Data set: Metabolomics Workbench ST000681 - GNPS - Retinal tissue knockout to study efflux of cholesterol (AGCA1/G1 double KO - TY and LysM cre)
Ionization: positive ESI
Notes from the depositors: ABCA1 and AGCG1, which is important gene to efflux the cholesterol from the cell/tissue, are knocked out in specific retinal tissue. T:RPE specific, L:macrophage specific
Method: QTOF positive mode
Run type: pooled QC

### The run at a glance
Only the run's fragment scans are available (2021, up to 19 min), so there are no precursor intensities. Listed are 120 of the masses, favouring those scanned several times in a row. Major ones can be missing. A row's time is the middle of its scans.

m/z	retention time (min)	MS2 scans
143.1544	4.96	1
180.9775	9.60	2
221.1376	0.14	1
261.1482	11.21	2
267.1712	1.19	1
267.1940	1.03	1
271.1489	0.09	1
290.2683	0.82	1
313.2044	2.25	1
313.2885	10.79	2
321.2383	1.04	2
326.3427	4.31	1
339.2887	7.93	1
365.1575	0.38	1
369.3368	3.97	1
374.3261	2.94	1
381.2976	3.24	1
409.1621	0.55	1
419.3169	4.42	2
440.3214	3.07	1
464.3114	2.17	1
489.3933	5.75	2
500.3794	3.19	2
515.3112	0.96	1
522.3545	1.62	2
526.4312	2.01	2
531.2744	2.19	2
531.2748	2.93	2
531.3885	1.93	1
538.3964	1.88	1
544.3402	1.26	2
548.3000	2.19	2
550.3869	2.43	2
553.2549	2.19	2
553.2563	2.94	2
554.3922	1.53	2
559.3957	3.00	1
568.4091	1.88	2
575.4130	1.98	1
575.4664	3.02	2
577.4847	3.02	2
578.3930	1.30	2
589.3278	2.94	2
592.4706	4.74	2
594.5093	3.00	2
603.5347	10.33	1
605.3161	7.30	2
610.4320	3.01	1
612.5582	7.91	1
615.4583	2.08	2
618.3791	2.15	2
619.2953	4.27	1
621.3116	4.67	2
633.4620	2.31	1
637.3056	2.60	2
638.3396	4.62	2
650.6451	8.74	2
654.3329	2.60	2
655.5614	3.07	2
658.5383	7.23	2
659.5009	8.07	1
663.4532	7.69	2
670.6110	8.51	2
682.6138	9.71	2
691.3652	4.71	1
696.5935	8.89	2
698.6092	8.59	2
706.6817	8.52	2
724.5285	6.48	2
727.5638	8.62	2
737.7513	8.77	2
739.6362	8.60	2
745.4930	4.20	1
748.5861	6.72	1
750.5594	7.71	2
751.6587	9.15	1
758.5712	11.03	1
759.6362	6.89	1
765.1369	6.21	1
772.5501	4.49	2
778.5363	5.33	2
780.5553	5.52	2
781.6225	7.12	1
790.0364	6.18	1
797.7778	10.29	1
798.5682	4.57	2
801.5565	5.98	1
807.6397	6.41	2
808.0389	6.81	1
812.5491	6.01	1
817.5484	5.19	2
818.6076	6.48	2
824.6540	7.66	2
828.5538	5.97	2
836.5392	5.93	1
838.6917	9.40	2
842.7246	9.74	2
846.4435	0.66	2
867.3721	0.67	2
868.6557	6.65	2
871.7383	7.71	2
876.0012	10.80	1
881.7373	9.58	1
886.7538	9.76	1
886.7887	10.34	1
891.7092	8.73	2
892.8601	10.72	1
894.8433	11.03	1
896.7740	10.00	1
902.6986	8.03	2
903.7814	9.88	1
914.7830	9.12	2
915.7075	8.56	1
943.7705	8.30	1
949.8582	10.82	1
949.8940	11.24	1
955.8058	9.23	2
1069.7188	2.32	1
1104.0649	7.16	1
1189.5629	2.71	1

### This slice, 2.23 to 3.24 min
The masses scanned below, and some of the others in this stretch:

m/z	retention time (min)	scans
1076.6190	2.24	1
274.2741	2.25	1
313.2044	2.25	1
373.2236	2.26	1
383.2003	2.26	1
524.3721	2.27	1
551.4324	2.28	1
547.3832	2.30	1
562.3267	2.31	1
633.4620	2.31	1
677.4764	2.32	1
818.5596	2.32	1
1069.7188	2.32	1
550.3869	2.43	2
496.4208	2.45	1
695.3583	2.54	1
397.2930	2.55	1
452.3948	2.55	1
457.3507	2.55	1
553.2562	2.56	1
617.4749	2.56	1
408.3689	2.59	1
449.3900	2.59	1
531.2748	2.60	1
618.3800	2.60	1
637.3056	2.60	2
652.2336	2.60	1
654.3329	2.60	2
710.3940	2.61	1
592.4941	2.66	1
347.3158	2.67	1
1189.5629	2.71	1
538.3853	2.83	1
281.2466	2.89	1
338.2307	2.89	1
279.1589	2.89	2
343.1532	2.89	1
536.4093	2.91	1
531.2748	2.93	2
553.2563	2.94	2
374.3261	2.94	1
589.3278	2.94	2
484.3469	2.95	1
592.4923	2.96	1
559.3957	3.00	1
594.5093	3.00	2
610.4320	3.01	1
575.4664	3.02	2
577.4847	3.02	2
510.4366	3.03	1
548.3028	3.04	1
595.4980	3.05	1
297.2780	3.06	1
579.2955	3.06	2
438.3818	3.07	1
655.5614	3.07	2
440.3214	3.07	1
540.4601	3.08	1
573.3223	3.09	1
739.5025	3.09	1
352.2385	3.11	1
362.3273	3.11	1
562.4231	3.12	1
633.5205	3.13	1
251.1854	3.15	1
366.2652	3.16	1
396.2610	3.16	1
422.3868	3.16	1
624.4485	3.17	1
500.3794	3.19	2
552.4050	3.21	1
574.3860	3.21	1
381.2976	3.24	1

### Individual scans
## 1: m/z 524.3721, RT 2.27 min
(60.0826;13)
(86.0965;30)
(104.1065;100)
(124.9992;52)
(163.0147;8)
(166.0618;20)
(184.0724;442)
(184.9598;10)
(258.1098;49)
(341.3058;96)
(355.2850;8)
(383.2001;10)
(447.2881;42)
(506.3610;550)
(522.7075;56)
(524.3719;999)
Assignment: Lipid: LPC 18:0 (C26H54NO7P, [M+H]+).
Peaks:
86.0965 C5H12N+
104.1065 C5H14NO+
124.9992 C2H6O4P+
184.0724 C5H15NO4P+
258.1098 C8H21NO6P+
341.3058 C21H41O3+ (C5H14NO4P lost)
447.2881 C23H44O6P+
506.3610 C26H53NO6P+ (H2O lost)
524.3719 C26H55NO7P+ precursor

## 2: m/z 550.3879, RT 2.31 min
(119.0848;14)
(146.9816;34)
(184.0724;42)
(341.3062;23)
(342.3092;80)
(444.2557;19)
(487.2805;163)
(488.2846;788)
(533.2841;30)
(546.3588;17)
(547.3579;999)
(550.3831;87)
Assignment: Ion formula probably C28H57NO7P+. This scan alone may not settle the call.

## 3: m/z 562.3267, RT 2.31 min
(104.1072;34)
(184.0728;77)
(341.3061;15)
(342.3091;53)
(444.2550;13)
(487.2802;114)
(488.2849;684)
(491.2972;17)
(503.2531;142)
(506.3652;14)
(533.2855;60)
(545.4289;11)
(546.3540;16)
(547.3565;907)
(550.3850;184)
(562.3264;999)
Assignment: Comes out with scan 1, and together they fit one molecule, C26H54NO7P, as [M+H]+ there and [M+K]+ here. The ion is then C26H54KNO7P+.

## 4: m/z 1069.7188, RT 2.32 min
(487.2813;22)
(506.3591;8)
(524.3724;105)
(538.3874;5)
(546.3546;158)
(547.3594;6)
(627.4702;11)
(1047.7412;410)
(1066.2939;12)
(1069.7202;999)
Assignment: Comes out with scan 1, and together they fit one molecule, C26H54NO7P, as [M+H]+ there and [2M+Na]+ here. The ion is then C52H108N2NaO14P2+.

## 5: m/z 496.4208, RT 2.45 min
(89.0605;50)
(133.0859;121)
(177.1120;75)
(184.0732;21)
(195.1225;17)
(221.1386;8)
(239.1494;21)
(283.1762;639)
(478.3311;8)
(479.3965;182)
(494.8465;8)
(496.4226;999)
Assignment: C26H58NO7+; most likely C26H54O7 as [M+NH4]+. No structure assigned. (p = 0.99). Likely class: Organooxygen compounds.
Peaks:
283.1762 C12H27O7+
479.3965 C26H55O7+ (NH3 lost)
496.4226 C26H58NO7+ precursor

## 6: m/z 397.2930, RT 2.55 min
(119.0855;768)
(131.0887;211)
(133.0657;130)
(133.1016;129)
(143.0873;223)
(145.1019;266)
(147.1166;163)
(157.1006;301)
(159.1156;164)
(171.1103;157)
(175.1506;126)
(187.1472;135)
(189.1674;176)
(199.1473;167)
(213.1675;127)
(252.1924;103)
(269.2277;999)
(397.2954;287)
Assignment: Fragments with one fitting formula: 157.1006 C12H13+, 147.1166 C11H15+, 145.1019 C11H13+, 133.1016 C10H13+, 119.0855 C9H11+.

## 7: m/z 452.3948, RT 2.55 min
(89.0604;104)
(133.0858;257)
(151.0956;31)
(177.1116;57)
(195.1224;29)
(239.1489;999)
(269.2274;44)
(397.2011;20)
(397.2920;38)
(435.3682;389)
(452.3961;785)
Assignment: C24H54NO6+; most likely C24H50O6 as [M+NH4]+. No structure assigned. (p = 0.98). Likely class: Organooxygen compounds.
Ranked candidates for C24H50O6 [M+NH4]+:
43% CCCCCCCCCCCCCCOCCOCCOCCOCCOCCO
5% CCCCCCCCCCCCC(C)OCCOCCOCCOCCOCCO (in silico)
52% something else
Peaks:
239.1489 C10H23O6+
435.3682 C24H51O6+ (NH3 lost)
452.3961 C24H54NO6+ precursor

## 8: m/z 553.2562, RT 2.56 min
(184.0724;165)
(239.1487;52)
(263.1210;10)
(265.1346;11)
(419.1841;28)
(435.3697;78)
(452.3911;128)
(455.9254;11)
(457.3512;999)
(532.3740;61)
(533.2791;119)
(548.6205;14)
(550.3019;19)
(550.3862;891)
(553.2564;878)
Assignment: Ion formula probably C33H38NaO6+. Another ion of the same compound would help confirm this. Some main peaks are unassigned, so the spectrum may be mixed.

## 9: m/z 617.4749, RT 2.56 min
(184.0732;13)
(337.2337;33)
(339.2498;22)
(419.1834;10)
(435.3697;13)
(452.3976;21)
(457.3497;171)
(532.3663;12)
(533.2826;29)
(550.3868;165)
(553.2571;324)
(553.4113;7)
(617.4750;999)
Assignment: Ion formula probably C36H66NaO6+. Another ion of the same compound would help confirm this.

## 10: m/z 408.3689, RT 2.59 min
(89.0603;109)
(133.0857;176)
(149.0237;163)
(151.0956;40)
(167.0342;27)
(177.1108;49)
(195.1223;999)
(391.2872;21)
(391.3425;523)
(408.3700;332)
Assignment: [M+NH4]+ of C22H46O5; a weak lead is 2-[2-[2-(2-tetradecoxyethoxy)ethoxy]ethoxy]ethanol, CCCCCCCCCCCCCCOCCOCCOCCOCCO or something close to it. (p = 0.51). Likely class: Organooxygen compounds.
Peaks:
195.1223 C8H19O5+
391.3425 C22H47O5+ (NH3 lost)
408.3700 C22H50NO5+ precursor

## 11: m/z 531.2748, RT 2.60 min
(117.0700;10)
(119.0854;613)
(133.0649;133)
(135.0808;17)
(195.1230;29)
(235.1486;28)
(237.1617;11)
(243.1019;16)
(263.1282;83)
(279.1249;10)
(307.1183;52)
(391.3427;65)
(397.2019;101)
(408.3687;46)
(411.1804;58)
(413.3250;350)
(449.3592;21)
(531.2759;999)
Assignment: Ion formula probably C33H39O6+. Another ion of the same compound would help confirm this. (p = 0.85).
Peaks:
119.0854 C9H11+
133.0649 C9H9O+
195.1230 C8H19O5+
235.1486 C18H19+
263.1282 C15H19O4+
307.1183 C16H19O6+
397.2019 C24H29O5+ (C9H10O lost)
411.1804 C24H27O6+ (C9H12 lost)
531.2759 C33H39O6+ precursor

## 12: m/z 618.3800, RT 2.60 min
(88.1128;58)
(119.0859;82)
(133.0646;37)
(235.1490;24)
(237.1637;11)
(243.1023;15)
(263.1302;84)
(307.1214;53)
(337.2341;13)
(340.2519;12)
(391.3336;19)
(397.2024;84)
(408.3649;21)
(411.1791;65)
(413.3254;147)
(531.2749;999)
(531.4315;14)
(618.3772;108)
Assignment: Tentative formulas, best first: C38H52NO6+, score 0.27. Fragments with one fitting formula: 119.0859 C9H11+, 88.1128 C5H14N+.

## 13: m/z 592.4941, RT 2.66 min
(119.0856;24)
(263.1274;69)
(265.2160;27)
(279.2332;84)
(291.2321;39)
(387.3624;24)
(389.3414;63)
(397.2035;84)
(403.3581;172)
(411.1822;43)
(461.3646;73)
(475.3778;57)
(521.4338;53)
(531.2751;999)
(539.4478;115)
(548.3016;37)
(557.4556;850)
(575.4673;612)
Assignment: Neutral losses: NH3 to 575.4673, H2O + NH3 to 557.4556.

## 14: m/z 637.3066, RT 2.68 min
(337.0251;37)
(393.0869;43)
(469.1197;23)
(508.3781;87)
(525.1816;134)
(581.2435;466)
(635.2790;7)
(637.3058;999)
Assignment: Ion formula probably C33H51O8P2+. Another ion of the same compound would help confirm this. (p = 0.76).
Peaks:
393.0869 C15H23O8P2+
469.1197 C21H27O8P2+ (C12H24 lost)
525.1816 C25H35O8P2+ (C8H16 lost)
581.2435 C29H43O8P2+ (C4H8 lost)
637.3058 C33H51O8P2+ precursor

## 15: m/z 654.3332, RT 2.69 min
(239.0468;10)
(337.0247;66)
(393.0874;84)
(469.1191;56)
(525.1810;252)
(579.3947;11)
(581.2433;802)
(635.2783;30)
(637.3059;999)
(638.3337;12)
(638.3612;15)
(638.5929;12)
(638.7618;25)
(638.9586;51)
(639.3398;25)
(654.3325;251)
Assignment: [M+NH4]+ of C33H50O8P2; best candidate, uncertain: CC(C)(C)c1ccc(OP2(=O)OCC3(CO2)COP(=O)(Oc2ccc(C(C)(C)C)cc2C(C)(C)C)OC3)c(C(C)(C)C)c1. (p = 0.63).
Ranked candidates for C33H50O8P2 [M+NH4]+:
63% CC(C)(C)c1ccc(OP2(=O)OCC3(CO2)COP(=O)(Oc2ccc(C(C)(C)C)cc2C(C)(C)C)OC3)c(C(C)(C)C)c1
37% something else
Peaks:
393.0874 C15H23O8P2+
469.1191 C21H27O8P2+ (C12H27N lost)
525.1810 C25H35O8P2+ (C8H19N lost)
581.2433 C29H43O8P2+ (C4H11N lost)
637.3059 C33H51O8P2+ (NH3 lost)
654.3325 C33H54NO8P2+ precursor

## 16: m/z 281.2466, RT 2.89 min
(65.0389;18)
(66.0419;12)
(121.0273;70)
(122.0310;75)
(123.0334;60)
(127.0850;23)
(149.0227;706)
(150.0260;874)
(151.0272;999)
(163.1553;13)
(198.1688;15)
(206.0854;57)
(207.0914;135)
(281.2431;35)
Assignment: Ion formula probably C18H33O2+. This spectrum alone may not be enough to confirm it. Some main peaks are unassigned, so the spectrum may be mixed.

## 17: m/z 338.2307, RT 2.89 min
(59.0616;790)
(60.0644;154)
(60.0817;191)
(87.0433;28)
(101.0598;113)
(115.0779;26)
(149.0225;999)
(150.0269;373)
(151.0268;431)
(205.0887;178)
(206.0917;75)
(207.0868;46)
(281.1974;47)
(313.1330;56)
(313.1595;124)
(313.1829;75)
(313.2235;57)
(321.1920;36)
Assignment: Ion formula probably C19H32NO4+. (p = 0.78). Likely class: Benzene and substituted derivatives.
Peaks:
101.0598 C5H9O2+
149.0225 C8H5O3+

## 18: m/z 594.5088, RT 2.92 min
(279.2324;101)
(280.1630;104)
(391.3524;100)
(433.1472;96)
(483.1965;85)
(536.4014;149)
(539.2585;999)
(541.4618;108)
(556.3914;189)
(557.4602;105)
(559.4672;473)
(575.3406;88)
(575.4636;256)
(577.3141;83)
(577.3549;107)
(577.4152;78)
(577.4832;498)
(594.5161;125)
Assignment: Ion formula probably C36H68NO5+. This spectrum alone may not be enough to confirm it. Some main peaks are unassigned, so the spectrum may be mixed.

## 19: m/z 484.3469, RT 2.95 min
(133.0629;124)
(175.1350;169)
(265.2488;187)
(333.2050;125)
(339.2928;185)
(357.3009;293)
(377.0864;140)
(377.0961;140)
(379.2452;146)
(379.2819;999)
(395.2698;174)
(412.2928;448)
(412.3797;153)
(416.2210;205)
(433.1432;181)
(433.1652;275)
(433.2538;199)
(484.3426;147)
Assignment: No confident match or formula.

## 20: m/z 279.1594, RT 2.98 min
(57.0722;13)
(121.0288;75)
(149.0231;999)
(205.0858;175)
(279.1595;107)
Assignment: [M+H]+ of C16H22O4; a weak lead is Dibutyl phthalate, CCCCOC(=O)c1ccccc1C(=O)OCCCC or something close to it. (p = 0.52). Likely class: Benzene and substituted derivatives.
Ranked candidates for C16H22O4 [M+H]+:
34% Dibutyl phthalate, CCCCOC(=O)c1ccccc1C(=O)OCCCC
9% Octyl hydrogen phthalate, CCCCCCCCOC(=O)c1ccccc1C(=O)O
8% Butyl isobutyl phthalate, CCCCOC(=O)c1ccccc1C(=O)OCC(C)C
6% Diisobutyl phthalate, CC(C)COC(=O)c1ccccc1C(=O)OCC(C)C
43% something else
Peaks:
121.0288 C7H5O2+ (C9H18O2 lost)
149.0231 C8H5O3+ (C8H18O lost)
205.0858 C12H13O3+ (C4H10O lost)
279.1595 C16H23O4+ precursor

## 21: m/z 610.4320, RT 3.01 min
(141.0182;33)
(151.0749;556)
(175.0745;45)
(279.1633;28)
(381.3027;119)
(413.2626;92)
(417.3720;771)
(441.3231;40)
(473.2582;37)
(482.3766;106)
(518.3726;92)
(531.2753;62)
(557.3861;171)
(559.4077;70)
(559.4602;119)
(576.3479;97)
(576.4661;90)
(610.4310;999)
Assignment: C34H60NO8+; most likely C34H56O8 as [M+NH4]+. No structure assigned. (p = 0.92).
Ranked candidates for C34H56O8 [M+NH4]+:
19% Cc1c(OC2OC(C(=O)O)C(O)C(O)C2O)cc2c(c1C)OC(C)(CCCC(C)CCCC(C)CCCC(C)C)CC2 (in silico)
81% something else
Peaks:
141.0182 C6H5O4+
151.0749 C9H11O2+
175.0745 C11H11O2+
417.3720 C28H49O2+ (C6H11NO6 lost)
441.3231 C25H45O6+ (C9H15NO2 lost)
557.3861 C34H53O6+ (2 H2O + NH3 lost)
610.4310 C34H60NO8+ precursor

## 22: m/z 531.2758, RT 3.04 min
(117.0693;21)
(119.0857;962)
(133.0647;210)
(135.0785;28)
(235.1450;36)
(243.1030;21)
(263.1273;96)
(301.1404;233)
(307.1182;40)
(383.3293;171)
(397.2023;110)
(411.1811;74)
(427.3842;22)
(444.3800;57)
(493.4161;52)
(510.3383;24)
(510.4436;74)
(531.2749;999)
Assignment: Ion formula probably C33H39O6+. Another ion of the same compound would help confirm this. (p = 0.88).
Peaks:
119.0857 C9H11+
133.0647 C9H9O+
263.1273 C15H19O4+
301.1404 C18H21O4+
307.1182 C16H19O6+
397.2023 C24H29O5+ (C9H10O lost)
411.1811 C24H27O6+ (C9H12 lost)
531.2749 C33H39O6+ precursor

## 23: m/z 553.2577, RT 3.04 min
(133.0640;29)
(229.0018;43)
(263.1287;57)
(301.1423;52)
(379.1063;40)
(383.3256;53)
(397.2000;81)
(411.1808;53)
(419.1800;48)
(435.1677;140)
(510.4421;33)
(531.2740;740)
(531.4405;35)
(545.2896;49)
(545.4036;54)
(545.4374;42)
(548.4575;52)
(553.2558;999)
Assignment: Ion formula probably C33H38NaO6+. Another ion of the same compound would help confirm this.

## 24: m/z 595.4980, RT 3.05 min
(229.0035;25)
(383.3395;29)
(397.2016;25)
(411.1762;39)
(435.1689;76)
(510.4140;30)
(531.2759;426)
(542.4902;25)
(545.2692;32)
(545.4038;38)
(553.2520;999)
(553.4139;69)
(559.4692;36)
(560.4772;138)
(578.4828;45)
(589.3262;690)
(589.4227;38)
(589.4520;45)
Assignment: Ion formula probably C36H67O6+. Some main peaks are unassigned, so the spectrum may be mixed.

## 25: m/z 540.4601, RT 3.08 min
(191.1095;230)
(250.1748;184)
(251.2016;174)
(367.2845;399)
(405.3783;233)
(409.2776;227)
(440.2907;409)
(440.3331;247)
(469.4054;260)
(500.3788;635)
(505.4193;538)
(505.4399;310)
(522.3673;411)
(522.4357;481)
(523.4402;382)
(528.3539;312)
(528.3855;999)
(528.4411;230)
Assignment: Neutral losses: H2O + NH3 to 505.4193.

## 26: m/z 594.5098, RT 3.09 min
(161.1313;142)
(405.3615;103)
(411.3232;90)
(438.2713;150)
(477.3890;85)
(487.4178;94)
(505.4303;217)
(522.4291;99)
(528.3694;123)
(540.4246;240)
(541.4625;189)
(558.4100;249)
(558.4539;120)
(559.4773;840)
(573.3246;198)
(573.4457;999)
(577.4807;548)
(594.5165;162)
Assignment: Ion formula probably C36H68NO5+.

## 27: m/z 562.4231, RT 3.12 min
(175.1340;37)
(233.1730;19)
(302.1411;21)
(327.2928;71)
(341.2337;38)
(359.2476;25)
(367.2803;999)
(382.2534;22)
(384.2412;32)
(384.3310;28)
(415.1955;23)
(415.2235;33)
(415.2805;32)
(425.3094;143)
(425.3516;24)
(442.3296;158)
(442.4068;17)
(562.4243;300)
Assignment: Tentative formulas, best first: C32H56N3O5+, score 0.17.

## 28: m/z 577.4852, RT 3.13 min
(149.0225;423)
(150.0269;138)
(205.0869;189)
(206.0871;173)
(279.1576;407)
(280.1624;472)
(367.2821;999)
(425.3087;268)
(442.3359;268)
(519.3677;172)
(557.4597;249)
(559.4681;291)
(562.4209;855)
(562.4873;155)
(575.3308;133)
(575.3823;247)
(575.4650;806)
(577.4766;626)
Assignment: Ion formula probably C36H65O5+.

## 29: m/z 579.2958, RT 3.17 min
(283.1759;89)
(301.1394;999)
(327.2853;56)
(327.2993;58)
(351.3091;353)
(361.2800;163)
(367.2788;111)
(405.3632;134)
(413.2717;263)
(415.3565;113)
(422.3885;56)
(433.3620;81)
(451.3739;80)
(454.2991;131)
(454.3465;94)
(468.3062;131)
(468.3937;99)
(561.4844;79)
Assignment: Ion formula probably C32H44NaO8+. This scan alone may not settle the call.

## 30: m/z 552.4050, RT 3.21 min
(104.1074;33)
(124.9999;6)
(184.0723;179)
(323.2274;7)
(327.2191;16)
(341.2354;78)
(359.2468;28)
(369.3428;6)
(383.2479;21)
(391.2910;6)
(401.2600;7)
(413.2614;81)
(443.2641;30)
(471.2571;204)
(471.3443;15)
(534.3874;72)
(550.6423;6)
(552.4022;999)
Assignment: Fragments are those of a lysophosphatidylcholine. Mass fits LPC 20:0, C28H58NO7P, as [M+H]+. Branching and the place of the chain on the backbone are not determined.
Peaks:
104.1074 C5H14NO+
184.0723 C5H15NO4P+
471.3443 C23H52O7P+ (C5H7N lost)
534.3874 C28H57NO6P+ (H2O lost)
552.4022 C28H59NO7P+ precursor

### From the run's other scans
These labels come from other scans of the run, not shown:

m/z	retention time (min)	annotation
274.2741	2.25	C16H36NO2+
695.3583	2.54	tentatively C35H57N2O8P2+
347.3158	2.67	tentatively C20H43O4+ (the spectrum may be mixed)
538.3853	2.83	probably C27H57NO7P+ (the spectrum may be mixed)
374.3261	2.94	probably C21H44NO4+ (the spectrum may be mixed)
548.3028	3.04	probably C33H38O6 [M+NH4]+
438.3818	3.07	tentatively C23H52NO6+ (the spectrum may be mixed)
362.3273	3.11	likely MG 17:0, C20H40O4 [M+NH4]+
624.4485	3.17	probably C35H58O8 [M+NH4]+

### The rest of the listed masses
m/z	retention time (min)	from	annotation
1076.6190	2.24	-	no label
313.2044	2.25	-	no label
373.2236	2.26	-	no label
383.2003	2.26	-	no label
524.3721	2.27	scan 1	LPC 18:0, C26H54NO7P [M+H]+
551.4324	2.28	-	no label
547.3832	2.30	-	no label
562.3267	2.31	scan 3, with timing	probably [M+K]+ of the molecule that gives 524.3721 (LPC 18:0)
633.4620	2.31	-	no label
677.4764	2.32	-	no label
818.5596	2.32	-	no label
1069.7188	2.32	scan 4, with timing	probably [2M+Na]+ of the molecule that gives 524.3721 (LPC 18:0)
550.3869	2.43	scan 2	tentatively C28H57NO7P+
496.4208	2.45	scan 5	probably C26H54O7 [M+NH4]+, in a PEG-type series, so probably a contaminant
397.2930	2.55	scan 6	no label
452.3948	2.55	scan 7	probably C24H50O6 [M+NH4]+, in a PEG-type series, so probably a contaminant
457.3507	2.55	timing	probably [M+Na]+ of the molecule that gives 452.3948 (C24H50O6), in a PEG-type series, so probably a contaminant
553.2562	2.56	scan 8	tentatively C33H38NaO6+ (the spectrum may be mixed)
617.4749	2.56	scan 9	tentatively C36H66NaO6+
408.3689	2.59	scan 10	tentatively 2-[2-[2-(2-tetradecoxyethoxy)ethoxy]ethoxy]ethanol or an isomer, C22H46O5 [M+NH4]+, usually a lab contaminant
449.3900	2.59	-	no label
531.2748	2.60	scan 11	tentatively C33H39O6+
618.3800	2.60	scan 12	no label
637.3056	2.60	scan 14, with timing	probably [M+H]+ of the molecule that gives 654.3329 (C33H50O8P2), usually a lab contaminant
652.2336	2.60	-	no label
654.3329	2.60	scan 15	tentatively CC(C)(C)c1ccc(OP2(=O)OCC3(CO2)COP(=O)(Oc2ccc(C(C)(C)C)cc2C(C)(C)C)OC3)c(C(C)(C)C)c1, C33H50O8P2 [M+NH4]+, usually a lab contaminant
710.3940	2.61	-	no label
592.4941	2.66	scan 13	no label
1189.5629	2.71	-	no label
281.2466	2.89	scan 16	tentatively C18H33O2+ (the spectrum may be mixed)
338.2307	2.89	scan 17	tentatively C19H32NO4+
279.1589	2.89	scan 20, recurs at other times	tentatively Dibutyl phthalate or an isomer, C16H22O4 [M+H]+, usually a lab contaminant (perhaps background, or a peak's tail)
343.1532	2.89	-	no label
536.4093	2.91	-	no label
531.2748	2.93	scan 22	tentatively C33H39O6+
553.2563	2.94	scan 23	tentatively C33H38NaO6+
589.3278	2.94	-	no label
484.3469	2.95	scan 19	no label
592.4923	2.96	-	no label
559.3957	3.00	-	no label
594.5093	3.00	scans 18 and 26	tentatively C36H68NO5+ (the spectrum may be mixed)
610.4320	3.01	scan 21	probably C34H56O8 [M+NH4]+
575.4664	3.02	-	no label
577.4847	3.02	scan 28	tentatively C36H65O5+
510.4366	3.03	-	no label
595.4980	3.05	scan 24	tentatively C36H67O6+ (the spectrum may be mixed)
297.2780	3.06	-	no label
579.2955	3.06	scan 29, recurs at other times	tentatively C32H44NaO8+ (perhaps background, or a peak's tail)
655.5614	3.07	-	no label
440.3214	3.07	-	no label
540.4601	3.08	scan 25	no label
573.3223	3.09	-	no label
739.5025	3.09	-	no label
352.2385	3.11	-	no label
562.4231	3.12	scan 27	no label
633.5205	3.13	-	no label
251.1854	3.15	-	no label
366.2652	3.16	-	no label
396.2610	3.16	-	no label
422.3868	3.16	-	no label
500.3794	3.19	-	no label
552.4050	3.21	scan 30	LPC 20:0, C28H58NO7P [M+H]+
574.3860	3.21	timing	probably [M+Na]+ of the molecule that gives 552.4050 (LPC 20:0)
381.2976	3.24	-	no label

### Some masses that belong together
- At 2.27 min, 3 masses probably come from one molecule, LPC 18:0 (C26H54NO7P): 524.3721 [M+H]+, 562.3267 [M+K]+ and 1069.7188 [2M+Na]+.
- At 2.55 min, 2 masses probably come from one molecule, C24H50O6, in a PEG-type series, so probably a contaminant: 452.3948 [M+NH4]+ and 457.3507 [M+Na]+.
- At 2.60 min, 2 masses probably come from one molecule, tentatively CC(C)(C)c1ccc(OP2(=O)OCC3(CO2)COP(=O)(Oc2ccc(C(C)(C)C)cc2C(C)(C)C)OC3)c(C(C)(C)C)c1 (C33H50O8P2), usually a lab contaminant: 654.3329 [M+NH4]+ and 637.3056 [M+H]+.
- At 3.21 min, 2 masses probably come from one molecule, LPC 20:0 (C28H58NO7P): 552.4050 [M+H]+ and 574.3860 [M+Na]+.